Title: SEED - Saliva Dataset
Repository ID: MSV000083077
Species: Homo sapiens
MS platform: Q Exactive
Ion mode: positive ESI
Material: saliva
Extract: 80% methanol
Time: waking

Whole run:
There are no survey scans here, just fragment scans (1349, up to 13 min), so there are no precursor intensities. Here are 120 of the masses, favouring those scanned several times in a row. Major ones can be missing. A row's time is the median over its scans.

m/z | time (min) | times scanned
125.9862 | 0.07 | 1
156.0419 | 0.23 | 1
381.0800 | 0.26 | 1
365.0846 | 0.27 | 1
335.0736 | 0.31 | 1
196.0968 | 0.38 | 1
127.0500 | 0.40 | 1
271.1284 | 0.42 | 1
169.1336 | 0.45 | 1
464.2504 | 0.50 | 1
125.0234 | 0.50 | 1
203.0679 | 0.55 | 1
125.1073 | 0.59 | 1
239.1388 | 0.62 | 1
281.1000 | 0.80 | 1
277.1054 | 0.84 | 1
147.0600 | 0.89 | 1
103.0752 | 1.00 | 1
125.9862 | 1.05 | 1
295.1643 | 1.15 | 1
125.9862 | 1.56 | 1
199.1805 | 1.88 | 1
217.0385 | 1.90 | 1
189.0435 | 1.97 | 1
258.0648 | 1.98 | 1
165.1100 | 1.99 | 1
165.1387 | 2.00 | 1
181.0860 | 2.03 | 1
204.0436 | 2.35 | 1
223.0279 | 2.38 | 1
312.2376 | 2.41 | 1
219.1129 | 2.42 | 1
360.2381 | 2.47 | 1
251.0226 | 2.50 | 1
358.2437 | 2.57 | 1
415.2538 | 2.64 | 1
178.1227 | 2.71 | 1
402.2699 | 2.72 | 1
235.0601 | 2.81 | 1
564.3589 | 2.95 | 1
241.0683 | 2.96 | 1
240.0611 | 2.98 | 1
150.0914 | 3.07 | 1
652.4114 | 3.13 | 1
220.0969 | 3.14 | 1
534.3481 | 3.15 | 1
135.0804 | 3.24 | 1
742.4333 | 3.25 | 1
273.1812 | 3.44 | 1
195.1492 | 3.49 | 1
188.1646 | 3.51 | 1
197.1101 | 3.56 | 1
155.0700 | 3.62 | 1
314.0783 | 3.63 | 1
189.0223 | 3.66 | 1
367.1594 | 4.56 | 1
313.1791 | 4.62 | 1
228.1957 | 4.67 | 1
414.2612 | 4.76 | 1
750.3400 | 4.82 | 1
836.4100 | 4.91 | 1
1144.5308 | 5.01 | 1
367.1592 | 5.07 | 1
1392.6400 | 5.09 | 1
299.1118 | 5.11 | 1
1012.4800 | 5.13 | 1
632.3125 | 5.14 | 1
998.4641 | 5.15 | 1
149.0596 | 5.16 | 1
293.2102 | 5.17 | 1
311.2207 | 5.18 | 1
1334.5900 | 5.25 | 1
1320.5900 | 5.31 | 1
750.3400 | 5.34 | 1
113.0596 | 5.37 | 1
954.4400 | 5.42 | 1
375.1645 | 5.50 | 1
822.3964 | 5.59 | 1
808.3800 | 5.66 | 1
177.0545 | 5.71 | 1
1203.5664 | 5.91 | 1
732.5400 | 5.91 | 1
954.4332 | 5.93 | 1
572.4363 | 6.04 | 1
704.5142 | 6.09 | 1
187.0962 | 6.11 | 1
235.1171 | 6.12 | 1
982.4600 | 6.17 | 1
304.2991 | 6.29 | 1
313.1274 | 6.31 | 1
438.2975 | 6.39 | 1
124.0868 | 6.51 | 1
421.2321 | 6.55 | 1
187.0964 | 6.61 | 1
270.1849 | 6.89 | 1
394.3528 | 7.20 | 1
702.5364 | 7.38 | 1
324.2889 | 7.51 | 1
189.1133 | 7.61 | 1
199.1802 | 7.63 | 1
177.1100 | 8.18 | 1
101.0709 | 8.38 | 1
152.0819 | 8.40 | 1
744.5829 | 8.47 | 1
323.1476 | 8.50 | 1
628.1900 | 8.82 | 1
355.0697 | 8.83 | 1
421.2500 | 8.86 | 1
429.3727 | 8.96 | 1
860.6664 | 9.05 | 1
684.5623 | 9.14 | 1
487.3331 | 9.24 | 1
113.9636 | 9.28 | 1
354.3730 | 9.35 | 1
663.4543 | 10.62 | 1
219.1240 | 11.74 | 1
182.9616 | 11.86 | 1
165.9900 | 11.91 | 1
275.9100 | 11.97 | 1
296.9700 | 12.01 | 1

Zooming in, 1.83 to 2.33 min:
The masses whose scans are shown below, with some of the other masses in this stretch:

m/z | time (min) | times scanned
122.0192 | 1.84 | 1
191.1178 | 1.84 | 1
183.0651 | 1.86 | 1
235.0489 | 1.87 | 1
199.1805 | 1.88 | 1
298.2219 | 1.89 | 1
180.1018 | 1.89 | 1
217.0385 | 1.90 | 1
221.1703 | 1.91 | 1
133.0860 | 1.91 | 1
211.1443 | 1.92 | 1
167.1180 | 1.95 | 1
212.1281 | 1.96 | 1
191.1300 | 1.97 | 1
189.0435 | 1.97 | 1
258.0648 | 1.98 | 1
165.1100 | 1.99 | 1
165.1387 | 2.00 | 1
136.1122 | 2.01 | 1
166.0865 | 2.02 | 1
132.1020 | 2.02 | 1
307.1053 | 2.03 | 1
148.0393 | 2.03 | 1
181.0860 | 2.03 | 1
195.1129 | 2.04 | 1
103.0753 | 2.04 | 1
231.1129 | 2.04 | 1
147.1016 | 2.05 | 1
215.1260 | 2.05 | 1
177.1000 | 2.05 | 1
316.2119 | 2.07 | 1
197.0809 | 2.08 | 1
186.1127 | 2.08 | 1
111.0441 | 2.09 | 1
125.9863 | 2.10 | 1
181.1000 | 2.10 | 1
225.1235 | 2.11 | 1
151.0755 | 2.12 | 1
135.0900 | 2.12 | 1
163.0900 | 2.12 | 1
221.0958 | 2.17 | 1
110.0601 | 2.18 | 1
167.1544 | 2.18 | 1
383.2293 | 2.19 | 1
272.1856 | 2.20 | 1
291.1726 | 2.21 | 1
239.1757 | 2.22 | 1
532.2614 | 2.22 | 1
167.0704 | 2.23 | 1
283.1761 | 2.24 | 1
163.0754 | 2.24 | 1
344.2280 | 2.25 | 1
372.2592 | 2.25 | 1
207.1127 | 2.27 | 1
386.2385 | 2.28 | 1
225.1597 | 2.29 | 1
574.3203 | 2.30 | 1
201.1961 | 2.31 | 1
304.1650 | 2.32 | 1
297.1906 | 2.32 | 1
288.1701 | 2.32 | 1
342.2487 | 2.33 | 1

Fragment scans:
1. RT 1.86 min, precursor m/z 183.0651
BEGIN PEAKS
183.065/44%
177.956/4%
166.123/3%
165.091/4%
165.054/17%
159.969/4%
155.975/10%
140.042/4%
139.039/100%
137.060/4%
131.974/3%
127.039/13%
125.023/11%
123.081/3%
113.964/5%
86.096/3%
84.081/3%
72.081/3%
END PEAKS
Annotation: Likely formula C9H10O4 ([M+H]+, ion C9H11O4+). (p = 0.89).
Candidates for C9H10O4 [M+H]+, with the chance of each:
  2-(hydroxymethyl)-2,3-dihydro-1,4-benzodioxin-6-ol, OCC1COc2cc(O)ccc2O1 (0.04)
  3-(2,4,6-trihydroxyphenyl)propanal, O=CCCc1c(O)cc(O)cc1O (0.03)
  3,4-dihydro-2H-chromene-3,5,7-triol, Oc1cc(O)c2c(c1)OCC(O)C2 (0.03)
  other (0.90)
Annotated peaks:
  125.023 C6H5O3+ (C3H6O lost)
  127.039 C6H7O3+ (C3H4O lost)
  139.039 C7H7O3+ (C2H4O lost)
  165.054 C9H9O3+ (H2O lost)
  183.065 C9H11O4+ (precursor)

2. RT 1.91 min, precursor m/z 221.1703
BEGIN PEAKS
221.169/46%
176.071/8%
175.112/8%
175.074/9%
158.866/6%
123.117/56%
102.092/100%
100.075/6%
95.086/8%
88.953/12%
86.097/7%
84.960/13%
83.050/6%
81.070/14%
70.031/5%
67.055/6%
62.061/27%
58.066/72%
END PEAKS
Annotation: Fragments with one fitting formula: 102.092 C5H12NO+, 86.097 C5H12N+, 62.061 C2H8NO+, 58.066 C3H8N+.

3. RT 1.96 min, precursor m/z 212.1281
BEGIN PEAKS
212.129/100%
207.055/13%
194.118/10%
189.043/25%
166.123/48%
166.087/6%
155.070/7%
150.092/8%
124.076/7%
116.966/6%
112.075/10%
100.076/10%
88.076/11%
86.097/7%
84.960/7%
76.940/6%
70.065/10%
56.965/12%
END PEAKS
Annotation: The ion is C11H18NO3+. (p = 0.99).
Annotated peaks:
  70.065 C4H8N+
  86.097 C5H12N+
  88.076 C4H10NO+
  100.076 C5H10NO+
  112.075 C6H10NO+
  124.076 C7H10NO+ (C4H8O2 lost)
  150.092 C9H12NO+ (C2H6O2 lost)
  155.070 C8H11O3+ (C3H7N lost)
  166.087 C9H12NO2+ (C2H6O lost)
  166.123 C10H16NO+ (CH2O2 lost)
  194.118 C11H16NO2+ (H2O lost)
  212.129 C11H18NO3+ (precursor)

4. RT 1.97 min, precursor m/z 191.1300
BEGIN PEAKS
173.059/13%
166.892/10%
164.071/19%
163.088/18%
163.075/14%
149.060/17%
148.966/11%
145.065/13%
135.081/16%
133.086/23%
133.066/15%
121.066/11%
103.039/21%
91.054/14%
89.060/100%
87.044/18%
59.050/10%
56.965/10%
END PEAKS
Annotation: Fragments with one fitting formula: 135.081 C9H11O+.

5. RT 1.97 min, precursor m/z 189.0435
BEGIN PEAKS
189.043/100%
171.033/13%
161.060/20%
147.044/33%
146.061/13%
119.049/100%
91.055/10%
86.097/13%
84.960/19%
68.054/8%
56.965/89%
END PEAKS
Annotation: Precursor loses H2O to 171.033.

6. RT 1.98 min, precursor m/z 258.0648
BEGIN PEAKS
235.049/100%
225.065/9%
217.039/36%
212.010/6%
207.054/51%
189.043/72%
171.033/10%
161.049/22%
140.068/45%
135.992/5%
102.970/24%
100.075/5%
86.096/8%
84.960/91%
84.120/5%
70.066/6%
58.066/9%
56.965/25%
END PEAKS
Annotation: Fragments with one fitting formula: 86.096 C5H12N+, 70.066 C4H8N+.

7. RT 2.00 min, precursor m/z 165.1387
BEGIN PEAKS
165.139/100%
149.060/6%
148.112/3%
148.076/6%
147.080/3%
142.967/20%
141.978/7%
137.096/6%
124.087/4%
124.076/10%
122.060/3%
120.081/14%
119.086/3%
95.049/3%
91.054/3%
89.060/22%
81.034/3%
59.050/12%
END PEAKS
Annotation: Ion formula probably C10H17N2+. This spectrum alone may not be enough to confirm it.

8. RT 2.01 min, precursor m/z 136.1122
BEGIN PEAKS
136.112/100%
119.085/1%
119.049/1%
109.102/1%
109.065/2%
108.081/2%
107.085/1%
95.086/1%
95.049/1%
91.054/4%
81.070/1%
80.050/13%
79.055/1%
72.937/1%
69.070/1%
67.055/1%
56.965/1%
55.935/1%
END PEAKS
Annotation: The ion is C9H14N+. (p = 0.99).
Annotated peaks:
  67.055 C5H7+ (C4H7N lost)
  69.070 C5H9+ (C4H5N lost)
  79.055 C6H7+ (C3H7N lost)
  80.050 C5H6N+ (C4H8 lost)
  81.070 C6H9+ (C3H5N lost)
  91.054 C7H7+ (C2H7N lost)
  95.086 C7H11+ (C2H3N lost)
  107.085 C8H11+ (CH3N lost)
  108.081 C7H10N+ (C2H4 lost)
  109.102 C8H13+ (HCN lost)
  119.085 C9H11+ (NH3 lost)
  136.112 C9H14N+ (precursor)

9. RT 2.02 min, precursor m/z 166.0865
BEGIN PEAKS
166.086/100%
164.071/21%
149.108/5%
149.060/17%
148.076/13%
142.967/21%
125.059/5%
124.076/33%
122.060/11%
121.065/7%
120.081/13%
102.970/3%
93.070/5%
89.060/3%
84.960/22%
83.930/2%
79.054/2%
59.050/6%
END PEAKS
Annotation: The ion is C9H12NO2+. (p = 0.99).
Annotated peaks:
  59.050 C3H7O+
  79.054 C6H7+ (C3H5NO2 lost)
  93.070 C7H9+ (C2H3NO2 lost)
  120.081 C8H10N+ (CH2O2 lost)
  121.065 C8H9O+ (CH3NO lost)
  122.060 C7H8NO+ (C2H4O lost)
  124.076 C7H10NO+ (C2H2O lost)
  125.059 C7H9O2+ (C2H3N lost)
  148.076 C9H10NO+ (H2O lost)
  149.060 C9H9O2+ (NH3 lost)
  166.086 C9H12NO2+ (precursor)

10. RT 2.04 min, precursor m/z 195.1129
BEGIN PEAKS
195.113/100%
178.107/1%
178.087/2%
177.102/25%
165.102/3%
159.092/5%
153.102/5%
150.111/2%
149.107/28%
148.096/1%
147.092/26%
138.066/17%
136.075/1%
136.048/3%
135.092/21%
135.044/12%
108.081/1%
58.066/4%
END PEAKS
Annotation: Likely formula C10H14N2O2 ([M+H]+, ion C10H15N2O2+). (p = 0.76).
Annotated peaks:
  58.066 C3H8N+
  135.044 C8H7O2+ (C2H8N2 lost)
  135.092 C8H11N2+ (C2H4O2 lost)
  147.092 C9H11N2+ (CH4O2 lost)
  149.107 C9H13N2+ (CH2O2 lost)
  153.102 C8H13N2O+ (C2H2O lost)
  159.092 C10H11N2+ (2 H2O lost)
  165.102 C9H13N2O+ (CH2O lost)
  177.102 C10H13N2O+ (H2O lost)
  178.087 C10H12NO2+ (NH3 lost)
  195.113 C10H15N2O2+ (precursor)

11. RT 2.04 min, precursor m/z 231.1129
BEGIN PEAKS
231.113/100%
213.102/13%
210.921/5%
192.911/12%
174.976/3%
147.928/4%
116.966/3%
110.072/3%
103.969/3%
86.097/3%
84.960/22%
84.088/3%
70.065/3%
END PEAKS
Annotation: Ion formula probably C13H15N2O2+.

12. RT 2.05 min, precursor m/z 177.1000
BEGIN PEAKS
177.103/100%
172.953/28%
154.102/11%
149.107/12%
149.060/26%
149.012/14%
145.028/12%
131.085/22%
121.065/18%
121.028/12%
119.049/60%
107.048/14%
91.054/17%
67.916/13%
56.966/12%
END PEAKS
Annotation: No confident match or formula.

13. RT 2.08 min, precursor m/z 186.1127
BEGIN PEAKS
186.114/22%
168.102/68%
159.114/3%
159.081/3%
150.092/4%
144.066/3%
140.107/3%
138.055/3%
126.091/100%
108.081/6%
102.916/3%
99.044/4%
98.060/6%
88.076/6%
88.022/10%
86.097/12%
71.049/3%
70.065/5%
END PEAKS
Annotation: The ion is C9H16NO3+. (p = 1.00).
Annotated peaks:
  70.065 C4H8N+
  86.097 C5H12N+
  88.076 C4H10NO+ (C5H6O2 lost)
  98.060 C5H8NO+ (C4H8O2 lost)
  99.044 C5H7O2+ (C4H9NO lost)
  108.081 C7H10N+ (C2H6O3 lost)
  126.091 C7H12NO+ (C2H4O2 lost)
  168.102 C9H14NO2+ (H2O lost)
  186.114 C9H16NO3+ (precursor)

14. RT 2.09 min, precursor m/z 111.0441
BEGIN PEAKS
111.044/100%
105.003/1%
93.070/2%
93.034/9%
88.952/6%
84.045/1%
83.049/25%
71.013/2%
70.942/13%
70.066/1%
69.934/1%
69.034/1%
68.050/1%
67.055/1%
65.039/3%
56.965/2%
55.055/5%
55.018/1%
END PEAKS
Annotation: The ion is C6H7O2+. (p = 1.00).
Annotated peaks:
  55.055 C4H7+ (C2O2 lost)
  65.039 C5H5+ (CH2O2 lost)
  71.013 C3H3O2+ (C3H4 lost)
  83.049 C5H7O+ (CO lost)
  93.034 C6H5O+ (H2O lost)
  111.044 C6H7O2+ (precursor)

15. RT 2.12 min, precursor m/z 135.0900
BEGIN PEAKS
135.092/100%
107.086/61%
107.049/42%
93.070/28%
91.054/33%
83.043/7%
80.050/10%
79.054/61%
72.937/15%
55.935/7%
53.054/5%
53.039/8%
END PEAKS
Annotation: Fragments with one fitting formula: 93.070 C7H9+, 91.054 C7H7+, 80.050 C5H6N+, 79.054 C6H7+, 53.039 C4H5+. Often a marker: 91.054 (benzyl or tropylium); isomers are possible.

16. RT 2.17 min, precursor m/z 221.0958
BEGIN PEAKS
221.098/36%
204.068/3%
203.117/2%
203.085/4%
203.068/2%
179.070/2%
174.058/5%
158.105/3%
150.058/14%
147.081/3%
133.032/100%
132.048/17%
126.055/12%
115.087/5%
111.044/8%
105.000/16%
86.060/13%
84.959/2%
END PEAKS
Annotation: Likely formula C8H16N2O3S ([M+H]+, ion C8H17N2O3S+). (p = 0.92). Likely class: Carboxylic acids and derivatives.
Candidates for C8H16N2O3S [M+H]+, with the chance of each:
  NCCC(=O)NCCSCCC(=O)O (in silico) (0.16)
  other (0.84)
Annotated peaks:
  86.060 C4H8NO+
  105.000 C3H5O2S+
  111.044 C6H7O2+
  115.087 C5H11N2O+
  126.055 C6H8NO2+
  132.048 C5H10NOS+ (C3H7NO2 lost)
  133.032 C5H9O2S+ (C3H8N2O lost)
  150.058 C5H12NO2S+ (C3H5NO lost)
  174.058 C7H12NO2S+ (CH5NO lost)
  203.085 C8H15N2O2S+ (H2O lost)
  221.098 C8H17N2O3S+ (precursor)

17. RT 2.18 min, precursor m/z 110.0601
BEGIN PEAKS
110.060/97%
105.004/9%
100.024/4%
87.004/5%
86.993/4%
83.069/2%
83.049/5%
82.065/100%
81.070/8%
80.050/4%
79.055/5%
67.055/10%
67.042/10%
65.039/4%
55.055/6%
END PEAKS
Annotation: The ion is C6H8NO+. (p = 1.00).
Annotated peaks:
  55.055 C4H7+ (C2HNO lost)
  67.055 C5H7+ (HNCO lost)
  80.050 C5H6N+ (CH2O lost)
  82.065 C5H8N+ (CO lost)
  83.049 C5H7O+ (HCN lost)
  110.060 C6H8NO+ (precursor)

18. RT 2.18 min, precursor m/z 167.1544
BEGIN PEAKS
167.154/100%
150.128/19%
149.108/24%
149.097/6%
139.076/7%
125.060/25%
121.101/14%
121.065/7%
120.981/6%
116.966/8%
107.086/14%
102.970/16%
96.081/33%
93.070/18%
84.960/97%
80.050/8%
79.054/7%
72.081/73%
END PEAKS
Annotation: Ion formula probably C10H19N2+. (p = 0.51).
Annotated peaks:
  72.081 C4H10N+ (C6H9N lost)
  79.054 C6H7+ (C4H12N2 lost)
  80.050 C5H6N+ (C5H13N lost)
  93.070 C7H9+ (C3H10N2 lost)
  96.081 C6H10N+ (C4H9N lost)
  107.086 C8H11+ (C2H8N2 lost)
  121.101 C9H13+ (CH6N2 lost)
  150.128 C10H16N+ (NH3 lost)
  167.154 C10H19N2+ (precursor)

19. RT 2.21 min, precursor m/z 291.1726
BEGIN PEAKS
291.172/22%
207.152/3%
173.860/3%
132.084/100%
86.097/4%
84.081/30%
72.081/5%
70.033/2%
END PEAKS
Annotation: Likely formula C13H26N2O3S ([M+H]+, ion C13H27N2O3S+). (p = 0.99). Likely class: Carboxylic acids and derivatives.
Annotated peaks:
  72.081 C4H10N+
  84.081 C5H10N+
  132.084 C6H14NS+
  291.172 C13H27N2O3S+ (precursor)

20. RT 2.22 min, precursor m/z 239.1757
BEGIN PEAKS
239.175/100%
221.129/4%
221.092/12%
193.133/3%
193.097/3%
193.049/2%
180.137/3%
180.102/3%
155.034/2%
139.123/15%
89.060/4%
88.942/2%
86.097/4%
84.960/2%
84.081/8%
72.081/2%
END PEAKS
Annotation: Ion formula probably C13H23N2O2+. (p = 0.61).
Annotated peaks:
  72.081 C4H10N+
  84.081 C5H10N+
  86.097 C5H12N+
  139.123 C8H15N2+
  180.102 C10H14NO2+ (C3H9N lost)
  180.137 C11H18NO+ (C2H5NO lost)
  193.133 C11H17N2O+ (C2H6O lost)
  239.175 C13H23N2O2+ (precursor)

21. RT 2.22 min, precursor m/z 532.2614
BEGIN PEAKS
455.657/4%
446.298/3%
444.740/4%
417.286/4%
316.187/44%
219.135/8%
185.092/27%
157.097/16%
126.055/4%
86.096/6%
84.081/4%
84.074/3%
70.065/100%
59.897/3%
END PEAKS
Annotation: Likely formula C22H37N5O10 ([M+H]+, ion C22H38N5O10+). (p = 0.99). Likely class: Polypeptides.
Annotated peaks:
  70.065 C4H8N+
  86.096 C5H12N+
  126.055 C6H8NO2+
  157.097 C7H13N2O2+
  185.092 C8H13N2O3+
  219.135 C9H19N2O4+
  316.187 C14H26N3O5+

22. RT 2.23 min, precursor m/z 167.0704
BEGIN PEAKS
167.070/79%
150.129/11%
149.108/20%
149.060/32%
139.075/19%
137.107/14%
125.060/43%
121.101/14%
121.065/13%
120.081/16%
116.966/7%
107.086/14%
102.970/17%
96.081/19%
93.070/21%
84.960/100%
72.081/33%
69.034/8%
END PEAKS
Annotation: Precursor loses H2O to 149.060, CO to 139.075, C2H2O to 125.060, C2H2O3 to 93.070. Fragments with one fitting formula: 125.060 C7H9O2+, 121.065 C8H9O+, 107.086 C8H11+, 93.070 C7H9+, 69.034 C4H5O+.

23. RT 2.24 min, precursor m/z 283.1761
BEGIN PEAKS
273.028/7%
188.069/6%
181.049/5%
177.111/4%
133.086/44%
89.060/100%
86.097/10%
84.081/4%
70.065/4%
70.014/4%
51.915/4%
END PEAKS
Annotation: Ion formula probably C12H27O7+. May be an in-source fragment. (p = 0.78).
Annotated peaks:
  89.060 C4H9O2+
  133.086 C6H13O3+
  177.111 C8H17O4+

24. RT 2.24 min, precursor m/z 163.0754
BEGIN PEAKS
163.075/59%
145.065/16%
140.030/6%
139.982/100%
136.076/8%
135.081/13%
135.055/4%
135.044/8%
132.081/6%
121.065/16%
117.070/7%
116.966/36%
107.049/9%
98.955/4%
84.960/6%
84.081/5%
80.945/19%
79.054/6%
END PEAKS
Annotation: The ion is C10H11O2+. Another ion of the same compound would help confirm this.

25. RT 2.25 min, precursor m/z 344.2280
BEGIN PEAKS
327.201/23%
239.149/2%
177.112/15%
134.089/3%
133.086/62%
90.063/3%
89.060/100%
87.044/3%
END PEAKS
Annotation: heptaethylene glycol, OCCOCCOCCOCCOCCOCCOCCO; C14H30O8, [M+NH4]+. No standard was run. (p = 0.96). Likely class: Organooxygen compounds.
Candidates for C14H30O8 [M+NH4]+, with the chance of each:
  heptaethylene glycol, OCCOCCOCCOCCOCCOCCOCCO (0.96)
  other (0.04)
Annotated peaks:
  89.060 C4H9O2+ (*CCOCCO)
  133.086 C6H13O3+ (*CCOCCOCCO)
  177.112 C8H17O4+ (*CCOCCOCCOCCO)
  327.201 C14H31O8+ (NH3 lost)

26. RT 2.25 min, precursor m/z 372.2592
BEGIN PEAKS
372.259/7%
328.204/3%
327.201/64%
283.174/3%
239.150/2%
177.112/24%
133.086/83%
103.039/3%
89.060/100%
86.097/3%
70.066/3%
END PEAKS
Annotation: Likely formula C16H34O8 ([M+NH4]+, ion C16H38NO8+). (p = 0.95). Likely class: Organooxygen compounds.
Candidates for C16H34O8 [M+NH4]+, with the chance of each:
  CCOCCOCCOCCOCCOCCOCCOCCO (0.20)
  other (0.80)
Annotated peaks:
  89.060 C4H9O2+
  133.086 C6H13O3+
  177.112 C8H17O4+
  327.201 C14H31O8+ (C2H7N lost)
  372.259 C16H38NO8+ (precursor)

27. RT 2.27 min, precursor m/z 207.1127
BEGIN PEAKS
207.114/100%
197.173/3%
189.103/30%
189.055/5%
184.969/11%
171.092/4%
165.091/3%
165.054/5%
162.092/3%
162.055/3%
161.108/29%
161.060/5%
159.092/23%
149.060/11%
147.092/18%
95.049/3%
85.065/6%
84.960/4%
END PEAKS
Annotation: The ion is C11H15N2O2+. (p = 0.98).
Annotated peaks:
  85.065 C5H9O+
  95.049 C6H7O+
  147.092 C9H11N2+ (C2H4O2 lost)
  149.060 C9H9O2+ (C2H6N2 lost)
  159.092 C10H11N2+ (CH4O2 lost)
  161.060 C10H9O2+ (CH6N2 lost)
  161.108 C10H13N2+ (CH2O2 lost)
  162.055 C9H8NO2+ (C2H7N lost)
  162.092 C10H12NO+ (CH3NO lost)
  165.091 C10H13O2+ (CH2N2 lost)
  171.092 C11H11N2+ (2 H2O lost)
  189.103 C11H13N2O+ (H2O lost)
  207.114 C11H15N2O2+ (precursor)

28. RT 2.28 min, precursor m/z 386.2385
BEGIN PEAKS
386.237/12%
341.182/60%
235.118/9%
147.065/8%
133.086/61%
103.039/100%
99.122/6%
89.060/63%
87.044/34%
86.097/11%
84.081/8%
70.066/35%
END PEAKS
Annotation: The ion is C16H36NO9+. (p = 0.94).
Annotated peaks:
  87.044 C4H7O2+
  89.060 C4H9O2+
  103.039 C4H7O3+
  133.086 C6H13O3+
  147.065 C6H11O4+
  341.182 C14H29O9+ (C2H7N lost)
  386.237 C16H36NO9+ (precursor)

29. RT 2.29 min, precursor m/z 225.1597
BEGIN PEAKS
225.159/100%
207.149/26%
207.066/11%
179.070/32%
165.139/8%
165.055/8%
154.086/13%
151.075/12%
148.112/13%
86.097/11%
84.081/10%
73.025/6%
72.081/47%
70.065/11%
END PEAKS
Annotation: Tentatively 4-[2-(4-aminobutylamino)ethyl]benzene-1,2-diol, NCCCCNCCc1ccc(O)c(O)c1 (C12H20N2O2, [M+H]+). (p = 0.58).
Candidates for C12H20N2O2 [M+H]+, with the chance of each:
  4-[2-(4-aminobutylamino)ethyl]benzene-1,2-diol, NCCCCNCCc1ccc(O)c(O)c1 (0.58)
  4-[(4-aminobutylamino)methyl]-2-methoxyphenol, COc1cc(CNCCCCN)ccc1O (0.05)
  CC(=O)NCCCCCNCc1ccco1 (0.04)
  N-[4-[[(E)-but-2-enoyl]amino]butyl]but-2-enamide, CC=CC(=O)NCCCCNC(=O)C=CC (0.03)
  CC=CC=CC(=O)NCCCCNC(C)=O (in silico) (0.03)
  other (0.27)
Annotated peaks:
  70.065 C4H8N+
  72.081 C4H10N+
  84.081 C5H10N+
  86.097 C5H12N+
  148.112 C10H14N+ (C2H7NO2 lost)
  151.075 C9H11O2+ (C3H10N2 lost)
  154.086 C8H12NO2+ (C4H9N lost)
  165.139 C10H17N2+ (C2H4O2 lost)
  207.149 C12H19N2O+ (H2O lost)
  225.159 C12H21N2O2+ (precursor)

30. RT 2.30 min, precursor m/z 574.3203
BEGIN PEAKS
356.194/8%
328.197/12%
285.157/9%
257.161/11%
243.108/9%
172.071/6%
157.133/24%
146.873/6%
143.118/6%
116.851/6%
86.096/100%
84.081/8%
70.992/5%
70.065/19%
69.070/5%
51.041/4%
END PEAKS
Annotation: Likely formula C24H43N7O9 ([M+H]+, ion C24H44N7O9+). (p = 0.85).
Annotated peaks:
  69.070 C5H9+
  70.065 C4H8N+
  84.081 C5H10N+
  86.096 C5H12N+
  143.118 C7H15N2O+
  157.133 C8H17N2O+
  172.071 C6H10N3O3+
  257.161 C11H21N4O3+

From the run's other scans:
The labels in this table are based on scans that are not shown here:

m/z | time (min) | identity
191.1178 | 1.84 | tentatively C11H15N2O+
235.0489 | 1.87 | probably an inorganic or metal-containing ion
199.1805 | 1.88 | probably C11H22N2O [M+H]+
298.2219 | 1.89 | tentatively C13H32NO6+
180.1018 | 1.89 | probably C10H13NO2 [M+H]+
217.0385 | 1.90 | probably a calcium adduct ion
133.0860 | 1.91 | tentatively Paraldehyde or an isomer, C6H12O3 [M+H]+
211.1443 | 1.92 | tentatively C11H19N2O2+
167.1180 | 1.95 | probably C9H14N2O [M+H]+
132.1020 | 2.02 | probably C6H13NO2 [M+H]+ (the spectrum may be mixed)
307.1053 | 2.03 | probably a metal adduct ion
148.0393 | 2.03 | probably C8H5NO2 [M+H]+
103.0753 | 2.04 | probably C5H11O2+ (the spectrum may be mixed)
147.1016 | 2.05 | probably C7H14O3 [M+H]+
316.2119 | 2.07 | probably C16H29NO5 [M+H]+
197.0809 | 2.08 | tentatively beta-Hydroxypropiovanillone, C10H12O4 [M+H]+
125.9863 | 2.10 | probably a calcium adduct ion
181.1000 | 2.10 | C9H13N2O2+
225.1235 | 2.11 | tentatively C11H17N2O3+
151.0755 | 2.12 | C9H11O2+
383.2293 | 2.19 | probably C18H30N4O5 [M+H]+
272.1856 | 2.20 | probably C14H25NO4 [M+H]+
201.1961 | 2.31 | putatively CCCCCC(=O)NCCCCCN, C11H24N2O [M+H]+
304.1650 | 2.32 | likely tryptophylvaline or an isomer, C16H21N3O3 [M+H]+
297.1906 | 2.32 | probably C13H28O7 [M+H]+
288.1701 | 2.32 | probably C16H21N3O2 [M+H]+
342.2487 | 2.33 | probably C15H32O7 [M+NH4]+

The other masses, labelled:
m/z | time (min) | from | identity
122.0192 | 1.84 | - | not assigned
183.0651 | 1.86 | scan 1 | probably C9H10O4 [M+H]+
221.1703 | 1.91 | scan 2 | not assigned
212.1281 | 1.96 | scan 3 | C11H18NO3+
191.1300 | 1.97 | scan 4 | not assigned
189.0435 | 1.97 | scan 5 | not assigned
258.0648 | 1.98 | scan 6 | not assigned
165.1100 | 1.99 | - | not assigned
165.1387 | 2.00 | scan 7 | tentatively C10H17N2+
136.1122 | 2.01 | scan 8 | C9H14N+
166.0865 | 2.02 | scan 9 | C9H12NO2+
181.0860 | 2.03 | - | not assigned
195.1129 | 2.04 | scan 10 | probably C10H14N2O2 [M+H]+
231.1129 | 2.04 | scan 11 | tentatively C13H15N2O2+
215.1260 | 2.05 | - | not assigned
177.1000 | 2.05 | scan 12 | not assigned
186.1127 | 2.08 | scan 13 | C9H16NO3+
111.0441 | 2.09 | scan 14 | C6H7O2+
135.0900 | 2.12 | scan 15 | not assigned
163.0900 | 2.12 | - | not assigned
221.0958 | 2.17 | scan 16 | probably C8H16N2O3S [M+H]+
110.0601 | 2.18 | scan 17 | C6H8NO+
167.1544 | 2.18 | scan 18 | tentatively C10H19N2+
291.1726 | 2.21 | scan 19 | probably C13H26N2O3S [M+H]+
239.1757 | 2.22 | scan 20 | tentatively C13H23N2O2+
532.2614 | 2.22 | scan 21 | probably C22H37N5O10 [M+H]+
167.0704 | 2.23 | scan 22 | not assigned
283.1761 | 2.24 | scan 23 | tentatively C12H27O7+
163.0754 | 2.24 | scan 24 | probably C10H11O2+
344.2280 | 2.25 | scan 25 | heptaethylene glycol, C14H30O8 [M+NH4]+, usually a lab contaminant
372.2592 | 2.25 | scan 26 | probably C16H34O8 [M+NH4]+
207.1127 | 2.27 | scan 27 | C11H15N2O2+
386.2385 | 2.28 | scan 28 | C16H36NO9+
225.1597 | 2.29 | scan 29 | tentatively 4-[2-(4-aminobutylamino)ethyl]benzene-1,2-diol, C12H20N2O2 [M+H]+
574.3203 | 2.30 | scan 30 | probably C24H43N7O9 [M+H]+